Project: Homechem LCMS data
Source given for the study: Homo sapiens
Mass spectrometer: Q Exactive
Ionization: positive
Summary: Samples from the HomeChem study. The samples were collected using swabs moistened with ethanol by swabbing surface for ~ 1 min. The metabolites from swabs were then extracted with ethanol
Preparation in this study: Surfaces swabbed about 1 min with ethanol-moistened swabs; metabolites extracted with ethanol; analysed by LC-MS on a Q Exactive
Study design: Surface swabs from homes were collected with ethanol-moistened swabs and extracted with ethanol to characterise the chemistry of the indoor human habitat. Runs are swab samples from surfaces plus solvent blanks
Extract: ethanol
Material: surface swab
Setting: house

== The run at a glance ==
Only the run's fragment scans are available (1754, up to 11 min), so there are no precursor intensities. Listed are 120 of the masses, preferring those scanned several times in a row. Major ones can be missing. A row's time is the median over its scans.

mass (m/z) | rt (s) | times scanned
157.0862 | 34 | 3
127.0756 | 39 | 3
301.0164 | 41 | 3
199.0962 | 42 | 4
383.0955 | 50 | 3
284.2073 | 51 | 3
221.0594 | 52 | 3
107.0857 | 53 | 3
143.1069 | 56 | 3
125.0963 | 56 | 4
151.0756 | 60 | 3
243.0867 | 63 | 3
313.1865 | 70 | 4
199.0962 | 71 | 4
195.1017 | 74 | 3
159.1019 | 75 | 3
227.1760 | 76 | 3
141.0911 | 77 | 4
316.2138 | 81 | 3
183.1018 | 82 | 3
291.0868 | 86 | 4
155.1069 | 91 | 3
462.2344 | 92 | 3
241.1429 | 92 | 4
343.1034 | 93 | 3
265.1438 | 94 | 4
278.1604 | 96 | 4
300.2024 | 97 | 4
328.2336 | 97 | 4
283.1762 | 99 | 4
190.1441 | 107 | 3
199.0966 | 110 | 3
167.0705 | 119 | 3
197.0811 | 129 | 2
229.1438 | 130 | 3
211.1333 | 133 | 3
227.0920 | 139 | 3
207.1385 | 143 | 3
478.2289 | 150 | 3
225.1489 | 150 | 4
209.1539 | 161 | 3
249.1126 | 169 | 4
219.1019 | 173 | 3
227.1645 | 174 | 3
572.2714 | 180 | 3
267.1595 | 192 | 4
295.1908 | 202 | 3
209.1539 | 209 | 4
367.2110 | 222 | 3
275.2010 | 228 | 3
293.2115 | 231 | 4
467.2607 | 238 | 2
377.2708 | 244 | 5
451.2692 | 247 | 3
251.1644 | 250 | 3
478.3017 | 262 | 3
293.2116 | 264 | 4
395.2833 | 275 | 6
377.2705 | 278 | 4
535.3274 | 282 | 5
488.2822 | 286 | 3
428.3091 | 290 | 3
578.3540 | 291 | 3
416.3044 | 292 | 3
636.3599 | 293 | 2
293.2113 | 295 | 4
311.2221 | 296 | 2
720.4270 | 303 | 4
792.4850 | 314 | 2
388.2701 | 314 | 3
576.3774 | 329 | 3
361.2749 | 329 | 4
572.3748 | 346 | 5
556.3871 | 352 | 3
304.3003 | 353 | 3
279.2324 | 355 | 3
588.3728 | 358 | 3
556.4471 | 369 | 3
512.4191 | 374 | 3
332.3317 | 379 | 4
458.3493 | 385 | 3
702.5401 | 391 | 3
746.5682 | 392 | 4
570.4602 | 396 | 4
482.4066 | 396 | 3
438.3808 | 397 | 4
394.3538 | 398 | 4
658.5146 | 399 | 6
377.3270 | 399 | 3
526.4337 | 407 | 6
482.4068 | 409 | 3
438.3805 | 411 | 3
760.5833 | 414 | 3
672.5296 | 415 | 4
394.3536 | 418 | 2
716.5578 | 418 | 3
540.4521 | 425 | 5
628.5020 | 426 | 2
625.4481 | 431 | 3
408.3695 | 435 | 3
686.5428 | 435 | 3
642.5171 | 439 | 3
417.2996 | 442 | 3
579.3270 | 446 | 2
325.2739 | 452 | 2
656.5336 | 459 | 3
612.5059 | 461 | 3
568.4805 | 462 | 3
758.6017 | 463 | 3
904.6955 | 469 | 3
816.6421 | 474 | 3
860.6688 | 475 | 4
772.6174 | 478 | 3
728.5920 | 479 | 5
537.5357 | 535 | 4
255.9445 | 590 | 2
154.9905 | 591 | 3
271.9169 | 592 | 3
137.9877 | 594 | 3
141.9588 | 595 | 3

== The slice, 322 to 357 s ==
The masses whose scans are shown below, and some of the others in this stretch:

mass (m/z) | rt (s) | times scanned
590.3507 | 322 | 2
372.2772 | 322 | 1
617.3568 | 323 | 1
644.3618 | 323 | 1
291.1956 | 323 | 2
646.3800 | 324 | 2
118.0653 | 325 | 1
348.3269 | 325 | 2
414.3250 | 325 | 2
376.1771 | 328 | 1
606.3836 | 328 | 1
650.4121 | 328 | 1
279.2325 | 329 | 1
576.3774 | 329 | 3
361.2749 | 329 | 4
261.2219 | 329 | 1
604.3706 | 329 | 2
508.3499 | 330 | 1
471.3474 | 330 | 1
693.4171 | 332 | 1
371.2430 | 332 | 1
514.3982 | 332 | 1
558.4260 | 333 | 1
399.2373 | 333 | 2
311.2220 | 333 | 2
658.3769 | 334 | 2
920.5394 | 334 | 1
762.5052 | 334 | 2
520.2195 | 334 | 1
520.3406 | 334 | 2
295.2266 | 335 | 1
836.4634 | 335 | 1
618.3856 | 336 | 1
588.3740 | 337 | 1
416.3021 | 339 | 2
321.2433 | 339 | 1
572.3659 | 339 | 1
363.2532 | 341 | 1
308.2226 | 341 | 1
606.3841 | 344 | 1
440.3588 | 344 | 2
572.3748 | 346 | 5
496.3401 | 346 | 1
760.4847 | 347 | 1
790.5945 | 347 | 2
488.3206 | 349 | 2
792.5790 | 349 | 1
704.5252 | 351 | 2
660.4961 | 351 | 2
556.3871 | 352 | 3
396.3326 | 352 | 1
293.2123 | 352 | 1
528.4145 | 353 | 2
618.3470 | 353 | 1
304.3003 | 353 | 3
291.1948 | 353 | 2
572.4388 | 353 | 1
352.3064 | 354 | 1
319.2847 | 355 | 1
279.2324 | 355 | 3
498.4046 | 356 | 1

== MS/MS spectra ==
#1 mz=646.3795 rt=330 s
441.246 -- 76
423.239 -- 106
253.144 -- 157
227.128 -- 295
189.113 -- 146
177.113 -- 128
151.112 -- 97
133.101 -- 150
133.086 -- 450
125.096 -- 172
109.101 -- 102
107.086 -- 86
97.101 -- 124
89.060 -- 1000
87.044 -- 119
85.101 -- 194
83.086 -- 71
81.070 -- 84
By mass alone: 133.101 C10H13+, 133.086 C6H13O3+, 125.096 C8H13O+, 89.060 C4H9O2+, 85.101 C6H13+. Ranked ion formulas (unconfirmed): C32H56NO12+, score 0.31.

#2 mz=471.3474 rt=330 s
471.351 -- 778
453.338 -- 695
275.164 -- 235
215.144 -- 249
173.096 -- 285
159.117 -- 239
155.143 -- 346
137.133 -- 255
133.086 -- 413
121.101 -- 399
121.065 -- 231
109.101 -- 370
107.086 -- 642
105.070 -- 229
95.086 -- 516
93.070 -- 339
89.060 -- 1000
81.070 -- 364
Precursor loses H2O to 453.338. By mass alone: 133.086 C6H13O3+, 121.101 C9H13+, 107.086 C8H11+, 95.086 C7H11+, 89.060 C4H9O2+. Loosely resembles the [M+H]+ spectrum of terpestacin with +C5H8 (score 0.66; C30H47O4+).

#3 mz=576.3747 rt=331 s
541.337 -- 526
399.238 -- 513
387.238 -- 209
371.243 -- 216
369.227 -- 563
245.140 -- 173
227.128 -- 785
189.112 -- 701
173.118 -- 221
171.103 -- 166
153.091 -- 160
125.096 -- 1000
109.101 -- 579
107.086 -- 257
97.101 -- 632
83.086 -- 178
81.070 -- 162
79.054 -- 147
Precursor loses H2O + NH3 to 541.337. Assigned ions: 227.128 C12H19O4+, 189.112 C9H17O4+, 125.096 C8H13O+, 97.101 C7H13+. Ion formula probably C29H54NO10+.

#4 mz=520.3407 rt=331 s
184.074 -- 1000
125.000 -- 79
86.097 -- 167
Fragment formulas: 184.074 C5H15NO4P+, 125.000 C2H6O4P+, 86.097 C5H12N+. Likely the lipid LPC 18:2 (C26H50NO7P, [M+H]+). (p = 0.83)

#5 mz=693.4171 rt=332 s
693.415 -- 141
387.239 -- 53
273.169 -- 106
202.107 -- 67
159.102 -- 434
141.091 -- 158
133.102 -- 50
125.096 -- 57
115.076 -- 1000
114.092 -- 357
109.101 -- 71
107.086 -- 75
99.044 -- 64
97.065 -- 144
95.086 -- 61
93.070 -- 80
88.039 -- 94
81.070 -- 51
By mass alone: 159.102 C8H15O3+, 141.091 C8H13O2+, 115.076 C6H11O2+, 114.092 C6H12NO+, 97.065 C6H9O+. Ranked ion formulas (unconfirmed): C33H61N2O13+, score 0.29.

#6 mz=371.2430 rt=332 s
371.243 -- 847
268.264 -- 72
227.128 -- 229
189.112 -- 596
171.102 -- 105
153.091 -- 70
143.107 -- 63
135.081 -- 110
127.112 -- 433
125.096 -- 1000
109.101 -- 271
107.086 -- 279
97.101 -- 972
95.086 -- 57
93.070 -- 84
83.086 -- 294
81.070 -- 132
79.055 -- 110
Fragments: 189.112 C9H17O4+, 127.112 C8H15O+, 125.096 C8H13O+, 107.086 C8H11+, 97.101 C7H13+, 83.086 C6H11+. C20H35O6+; most likely C20H34O6 as [M+H]+. No structure assigned. (p = 0.81)

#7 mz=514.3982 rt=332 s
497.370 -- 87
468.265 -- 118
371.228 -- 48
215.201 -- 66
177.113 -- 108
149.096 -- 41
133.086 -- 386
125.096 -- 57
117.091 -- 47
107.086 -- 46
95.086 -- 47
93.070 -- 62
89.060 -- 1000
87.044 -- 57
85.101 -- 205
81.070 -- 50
Assigned ions: 497.370 C25H53O9+, 215.201 C13H27O2+, 177.113 C8H17O4+, 133.086 C6H13O3+, 89.060 C4H9O2+, 85.101 C6H13+. [M+NH4]+ of C25H52O9; best candidate, uncertain: CCCCCCCCCOCCOCCOCCOCCOCCOCCOCCOCCO. (p = 0.61).
Ranked candidates for C25H52O9 [M+NH4]+:
- CCCCCCCCCOCCOCCOCCOCCOCCOCCOCCOCCO (0.61)
- none of these (0.39)

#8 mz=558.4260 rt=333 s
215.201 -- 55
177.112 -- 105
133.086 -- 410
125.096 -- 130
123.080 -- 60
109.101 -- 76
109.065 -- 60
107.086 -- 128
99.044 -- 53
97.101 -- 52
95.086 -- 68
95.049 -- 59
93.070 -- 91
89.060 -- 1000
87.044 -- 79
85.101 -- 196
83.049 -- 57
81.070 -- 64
By mass alone: 133.086 C6H13O3+, 125.096 C8H13O+, 107.086 C8H11+, 89.060 C4H9O2+, 85.101 C6H13+.

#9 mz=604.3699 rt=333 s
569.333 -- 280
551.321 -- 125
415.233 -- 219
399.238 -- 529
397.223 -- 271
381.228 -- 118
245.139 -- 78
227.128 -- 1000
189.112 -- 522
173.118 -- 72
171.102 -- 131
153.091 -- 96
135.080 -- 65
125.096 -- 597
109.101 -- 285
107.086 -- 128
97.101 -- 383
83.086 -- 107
Precursor loses H2O + NH3 to 569.333. Ion formula probably C30H54NO11+.

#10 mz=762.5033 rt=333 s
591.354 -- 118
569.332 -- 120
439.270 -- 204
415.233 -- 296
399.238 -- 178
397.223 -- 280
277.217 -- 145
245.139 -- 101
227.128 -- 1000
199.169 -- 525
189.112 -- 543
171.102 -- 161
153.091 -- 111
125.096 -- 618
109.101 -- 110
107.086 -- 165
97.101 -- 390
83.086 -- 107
C39H72NO13+; most likely C39H68O13 as [M+NH4]+. No structure assigned. (p = 0.75)

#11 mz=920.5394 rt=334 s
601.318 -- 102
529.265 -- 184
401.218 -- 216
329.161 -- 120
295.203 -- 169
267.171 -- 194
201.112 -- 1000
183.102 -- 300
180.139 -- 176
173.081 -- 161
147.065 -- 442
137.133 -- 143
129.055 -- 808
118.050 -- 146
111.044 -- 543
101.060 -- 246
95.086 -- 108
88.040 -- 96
By mass alone: 173.081 C8H13O4+, 147.065 C6H11O4+, 129.055 C6H9O3+, 111.044 C6H7O2+, 101.060 C5H9O2+.

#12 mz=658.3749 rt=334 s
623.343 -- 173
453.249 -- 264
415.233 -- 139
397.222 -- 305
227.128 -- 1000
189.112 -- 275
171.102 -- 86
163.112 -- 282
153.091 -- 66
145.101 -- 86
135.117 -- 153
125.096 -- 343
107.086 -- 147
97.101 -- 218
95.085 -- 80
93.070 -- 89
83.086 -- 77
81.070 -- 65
By mass alone: 163.112 C11H15O+, 135.117 C10H15+, 125.096 C8H13O+, 107.086 C8H11+, 97.101 C7H13+.

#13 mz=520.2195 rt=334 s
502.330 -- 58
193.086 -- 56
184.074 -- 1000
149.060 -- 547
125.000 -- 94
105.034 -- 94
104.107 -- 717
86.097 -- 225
By mass alone: 104.107 C5H14NO+, 86.097 C5H12N+. Ranked ion formulas (unconfirmed): C26H34NO10+, score 0.45; C21H39NNaO10S+, score 0.09.

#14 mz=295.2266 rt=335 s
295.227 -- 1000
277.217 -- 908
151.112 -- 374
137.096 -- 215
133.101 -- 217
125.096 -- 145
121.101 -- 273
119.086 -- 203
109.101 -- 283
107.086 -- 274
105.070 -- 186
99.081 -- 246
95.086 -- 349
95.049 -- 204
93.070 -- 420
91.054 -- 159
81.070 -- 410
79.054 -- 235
Precursor loses H2O to 277.217. Assigned ions: 277.217 C18H29O2+, 93.070 C7H9+, 81.070 C6H9+. C18H31O3+; most likely C18H30O3 as [M+H]+. No structure assigned. (p = 0.95) Class: Fatty Acyls.

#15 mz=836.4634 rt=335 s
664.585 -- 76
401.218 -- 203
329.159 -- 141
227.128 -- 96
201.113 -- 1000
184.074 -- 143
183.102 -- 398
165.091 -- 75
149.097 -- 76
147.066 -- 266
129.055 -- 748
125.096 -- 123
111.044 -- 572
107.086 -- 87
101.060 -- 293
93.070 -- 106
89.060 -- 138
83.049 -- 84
Fragment formulas: 201.113 C10H17O4+, 183.102 C10H15O3+, 147.066 C6H11O4+, 129.055 C6H9O3+, 111.044 C6H7O2+, 101.060 C5H9O2+. C40H70NO17+; most likely C40H66O17 as [M+NH4]+. No structure assigned. (p = 0.77).
Ranked candidates for C40H66O17 [M+NH4]+:
- O=C(O)CCCCC(=O)OCCCCOC(=O)CCCCC(=O)OCCCCOC(=O)CCCCC(=O)OCCCCOC(=O)CCCCC(=O)OCCCCO (in silico) (0.20)
- none of these (0.80)

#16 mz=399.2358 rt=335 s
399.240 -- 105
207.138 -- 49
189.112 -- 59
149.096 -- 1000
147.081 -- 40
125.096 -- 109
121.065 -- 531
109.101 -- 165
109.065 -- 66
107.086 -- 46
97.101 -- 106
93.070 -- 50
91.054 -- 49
By mass alone: 149.096 C10H13O+, 125.096 C8H13O+, 121.065 C8H9O+, 109.101 C8H13+, 97.101 C7H13+. Ranked ion formulas (unconfirmed): C25H35O2S+, score 0.35; C19H36NaO7+, score 0.17.

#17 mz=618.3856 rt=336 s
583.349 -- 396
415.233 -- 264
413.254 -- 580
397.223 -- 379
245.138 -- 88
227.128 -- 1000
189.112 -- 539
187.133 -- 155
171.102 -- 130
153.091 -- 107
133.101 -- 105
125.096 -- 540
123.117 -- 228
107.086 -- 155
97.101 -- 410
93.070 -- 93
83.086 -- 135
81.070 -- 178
Precursor loses H2O + NH3 to 583.349. Fragment formulas: 413.254 C22H37O7+, 227.128 C12H19O4+. Ion formula probably C31H56NO11+.

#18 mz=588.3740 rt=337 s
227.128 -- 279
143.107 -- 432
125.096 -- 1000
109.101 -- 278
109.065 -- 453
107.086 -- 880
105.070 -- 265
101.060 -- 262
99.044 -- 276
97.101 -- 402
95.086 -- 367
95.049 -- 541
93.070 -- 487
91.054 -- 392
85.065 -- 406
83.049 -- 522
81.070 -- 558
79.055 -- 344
Fragments: 125.096 C8H13O+, 107.086 C8H11+, 95.049 C6H7O+, 93.070 C7H9+, 83.049 C5H7O+, 81.070 C6H9+. C30H54NO10+; most likely C30H50O10 as [M+NH4]+. No structure assigned. (p = 0.80)

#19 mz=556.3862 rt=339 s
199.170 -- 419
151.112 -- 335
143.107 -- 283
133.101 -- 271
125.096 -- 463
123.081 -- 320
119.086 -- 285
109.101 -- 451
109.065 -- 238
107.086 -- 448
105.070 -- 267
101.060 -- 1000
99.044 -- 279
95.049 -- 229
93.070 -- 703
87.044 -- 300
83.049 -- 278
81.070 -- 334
C30H54NO8+; most likely C30H50O8 as [M+NH4]+. No structure assigned. Another ion of the same compound would help confirm this. (p = 0.74)

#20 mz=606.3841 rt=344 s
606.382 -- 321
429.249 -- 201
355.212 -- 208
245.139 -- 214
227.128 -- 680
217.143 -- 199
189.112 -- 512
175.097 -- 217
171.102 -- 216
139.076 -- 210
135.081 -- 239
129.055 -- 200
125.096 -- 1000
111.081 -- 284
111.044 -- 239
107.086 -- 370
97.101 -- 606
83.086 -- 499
C30H56NO11+; most likely C30H52O11 as [M+NH4]+. No structure assigned. A better scan would help confirm this. (p = 0.76)

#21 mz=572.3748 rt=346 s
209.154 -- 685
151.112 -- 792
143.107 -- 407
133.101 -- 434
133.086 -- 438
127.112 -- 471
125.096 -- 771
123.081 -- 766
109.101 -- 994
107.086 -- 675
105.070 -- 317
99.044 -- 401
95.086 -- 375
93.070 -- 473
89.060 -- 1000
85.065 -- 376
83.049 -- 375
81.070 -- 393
By mass alone: 151.112 C10H15O+, 125.096 C8H13O+, 123.081 C8H11O+, 109.101 C8H13+, 89.060 C4H9O2+.

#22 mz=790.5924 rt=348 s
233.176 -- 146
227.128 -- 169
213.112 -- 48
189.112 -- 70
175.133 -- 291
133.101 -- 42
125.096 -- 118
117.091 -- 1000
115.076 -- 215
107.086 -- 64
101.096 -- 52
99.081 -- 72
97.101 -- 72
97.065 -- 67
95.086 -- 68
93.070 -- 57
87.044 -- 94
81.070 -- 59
[M+NH4]+ of C39H80O14; best candidate, uncertain: CC(O)COC(C)COC(C)COC(C)COC(C)COC(C)COC(C)COC(C)COC(C)COC(C)COC(C)COC(C)COC(C)CO. A better scan would help confirm this. (p = 0.65).
Ranked candidates for C39H80O14 [M+NH4]+:
- CC(O)COC(C)COC(C)COC(C)COC(C)COC(C)COC(C)COC(C)COC(C)COC(C)COC(C)COC(C)COC(C)CO (0.65)
- none of these (0.35)

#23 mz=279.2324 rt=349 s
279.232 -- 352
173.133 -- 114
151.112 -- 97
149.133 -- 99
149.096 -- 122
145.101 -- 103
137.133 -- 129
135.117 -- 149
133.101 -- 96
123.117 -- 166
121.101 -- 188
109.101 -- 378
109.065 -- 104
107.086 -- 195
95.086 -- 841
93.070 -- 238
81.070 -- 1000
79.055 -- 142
Fragments: 109.101 C8H13+, 95.086 C7H11+, 81.070 C6H9+. Likely the lipid FA 18:3 (C18H30O2, [M+H]+). (p = 0.82)

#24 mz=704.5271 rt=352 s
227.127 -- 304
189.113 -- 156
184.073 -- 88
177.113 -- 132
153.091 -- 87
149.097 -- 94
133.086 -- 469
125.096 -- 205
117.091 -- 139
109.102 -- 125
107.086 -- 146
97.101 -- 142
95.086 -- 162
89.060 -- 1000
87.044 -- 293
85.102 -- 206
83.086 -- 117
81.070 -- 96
By mass alone: 133.086 C6H13O3+, 125.096 C8H13O+, 89.060 C4H9O2+, 87.044 C4H7O2+, 85.102 C6H13+.

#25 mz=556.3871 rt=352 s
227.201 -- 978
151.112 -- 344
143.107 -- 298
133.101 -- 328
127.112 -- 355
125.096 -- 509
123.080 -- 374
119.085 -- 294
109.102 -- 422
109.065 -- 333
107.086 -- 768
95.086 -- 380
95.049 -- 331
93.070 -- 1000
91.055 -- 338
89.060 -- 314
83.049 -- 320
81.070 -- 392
C30H54NO8+; most likely C30H50O8 as [M+NH4]+. No structure assigned. Another ion of the same compound would help confirm this. (p = 0.71)

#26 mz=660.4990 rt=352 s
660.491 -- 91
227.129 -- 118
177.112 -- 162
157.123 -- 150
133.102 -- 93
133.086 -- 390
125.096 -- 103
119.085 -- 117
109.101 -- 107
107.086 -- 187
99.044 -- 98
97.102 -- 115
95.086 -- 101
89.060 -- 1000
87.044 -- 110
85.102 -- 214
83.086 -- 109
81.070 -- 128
By mass alone: 157.123 C9H17O2+, 133.086 C6H13O3+, 107.086 C8H11+, 89.060 C4H9O2+, 85.102 C6H13+.

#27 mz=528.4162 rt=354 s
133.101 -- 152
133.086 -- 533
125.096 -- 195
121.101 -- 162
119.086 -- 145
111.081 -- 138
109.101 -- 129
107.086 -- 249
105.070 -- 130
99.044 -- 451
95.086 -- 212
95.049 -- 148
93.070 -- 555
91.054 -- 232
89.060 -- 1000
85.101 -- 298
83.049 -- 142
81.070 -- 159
By mass alone: 133.086 C6H13O3+, 99.044 C5H7O2+, 93.070 C7H9+, 89.060 C4H9O2+, 85.101 C6H13+.

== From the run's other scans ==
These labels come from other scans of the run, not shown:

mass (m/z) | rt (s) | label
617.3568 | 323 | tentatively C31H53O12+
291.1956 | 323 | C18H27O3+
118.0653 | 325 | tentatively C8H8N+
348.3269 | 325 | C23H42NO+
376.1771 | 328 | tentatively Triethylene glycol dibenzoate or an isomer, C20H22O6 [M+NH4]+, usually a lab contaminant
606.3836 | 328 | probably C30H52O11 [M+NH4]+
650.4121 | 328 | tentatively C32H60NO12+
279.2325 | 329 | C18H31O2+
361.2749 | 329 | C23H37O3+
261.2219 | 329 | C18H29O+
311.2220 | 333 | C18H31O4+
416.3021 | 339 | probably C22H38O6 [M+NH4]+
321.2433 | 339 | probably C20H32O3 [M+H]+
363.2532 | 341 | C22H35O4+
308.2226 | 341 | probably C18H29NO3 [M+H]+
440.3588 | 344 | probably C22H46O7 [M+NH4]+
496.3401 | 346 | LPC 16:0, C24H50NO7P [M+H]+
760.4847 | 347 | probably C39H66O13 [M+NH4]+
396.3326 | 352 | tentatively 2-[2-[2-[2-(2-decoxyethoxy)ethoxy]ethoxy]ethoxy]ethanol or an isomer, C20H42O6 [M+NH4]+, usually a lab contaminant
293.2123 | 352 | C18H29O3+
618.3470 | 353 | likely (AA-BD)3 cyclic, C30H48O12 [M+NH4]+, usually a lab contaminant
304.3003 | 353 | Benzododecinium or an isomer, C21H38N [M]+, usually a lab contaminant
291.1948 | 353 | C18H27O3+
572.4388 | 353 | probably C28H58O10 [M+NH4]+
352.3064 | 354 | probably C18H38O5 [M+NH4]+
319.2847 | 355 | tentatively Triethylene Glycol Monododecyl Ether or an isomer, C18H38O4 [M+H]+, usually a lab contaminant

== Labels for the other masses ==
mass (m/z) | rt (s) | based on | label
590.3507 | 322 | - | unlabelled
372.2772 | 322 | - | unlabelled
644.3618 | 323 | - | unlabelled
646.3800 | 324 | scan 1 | unlabelled
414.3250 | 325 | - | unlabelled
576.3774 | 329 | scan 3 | tentatively C29H54NO10+
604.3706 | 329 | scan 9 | tentatively C30H54NO11+
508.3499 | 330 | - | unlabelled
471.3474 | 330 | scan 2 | unlabelled
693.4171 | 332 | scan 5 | unlabelled
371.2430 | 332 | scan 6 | probably C20H34O6 [M+H]+
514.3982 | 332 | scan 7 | tentatively CCCCCCCCCOCCOCCOCCOCCOCCOCCOCCOCCO, C25H52O9 [M+NH4]+, usually a lab contaminant
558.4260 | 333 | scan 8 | unlabelled
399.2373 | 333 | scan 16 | unlabelled
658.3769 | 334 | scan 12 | unlabelled
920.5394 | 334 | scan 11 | unlabelled
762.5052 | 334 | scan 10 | probably C39H68O13 [M+NH4]+
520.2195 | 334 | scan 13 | unlabelled
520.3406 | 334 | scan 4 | likely LPC 18:2, C26H50NO7P [M+H]+
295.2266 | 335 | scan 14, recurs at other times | probably C18H30O3 [M+H]+ (perhaps background, or a peak's tail)
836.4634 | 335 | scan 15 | probably C40H66O17 [M+NH4]+
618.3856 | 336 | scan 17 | tentatively C31H56NO11+
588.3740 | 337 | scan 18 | probably C30H50O10 [M+NH4]+
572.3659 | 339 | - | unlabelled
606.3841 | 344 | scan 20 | probably C30H52O11 [M+NH4]+
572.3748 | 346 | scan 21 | unlabelled
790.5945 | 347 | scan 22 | tentatively CC(O)COC(C)COC(C)COC(C)COC(C)COC(C)COC(C)COC(C)COC(C)COC(C)COC(C)COC(C)COC(C)CO, C39H80O14 [M+NH4]+, usually a lab contaminant
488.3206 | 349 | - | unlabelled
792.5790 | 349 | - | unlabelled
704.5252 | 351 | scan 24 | unlabelled
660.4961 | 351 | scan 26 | unlabelled
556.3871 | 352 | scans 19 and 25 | probably C30H50O8 [M+NH4]+
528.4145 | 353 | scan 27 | unlabelled
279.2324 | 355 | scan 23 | likely FA 18:3, C18H30O2 [M+H]+
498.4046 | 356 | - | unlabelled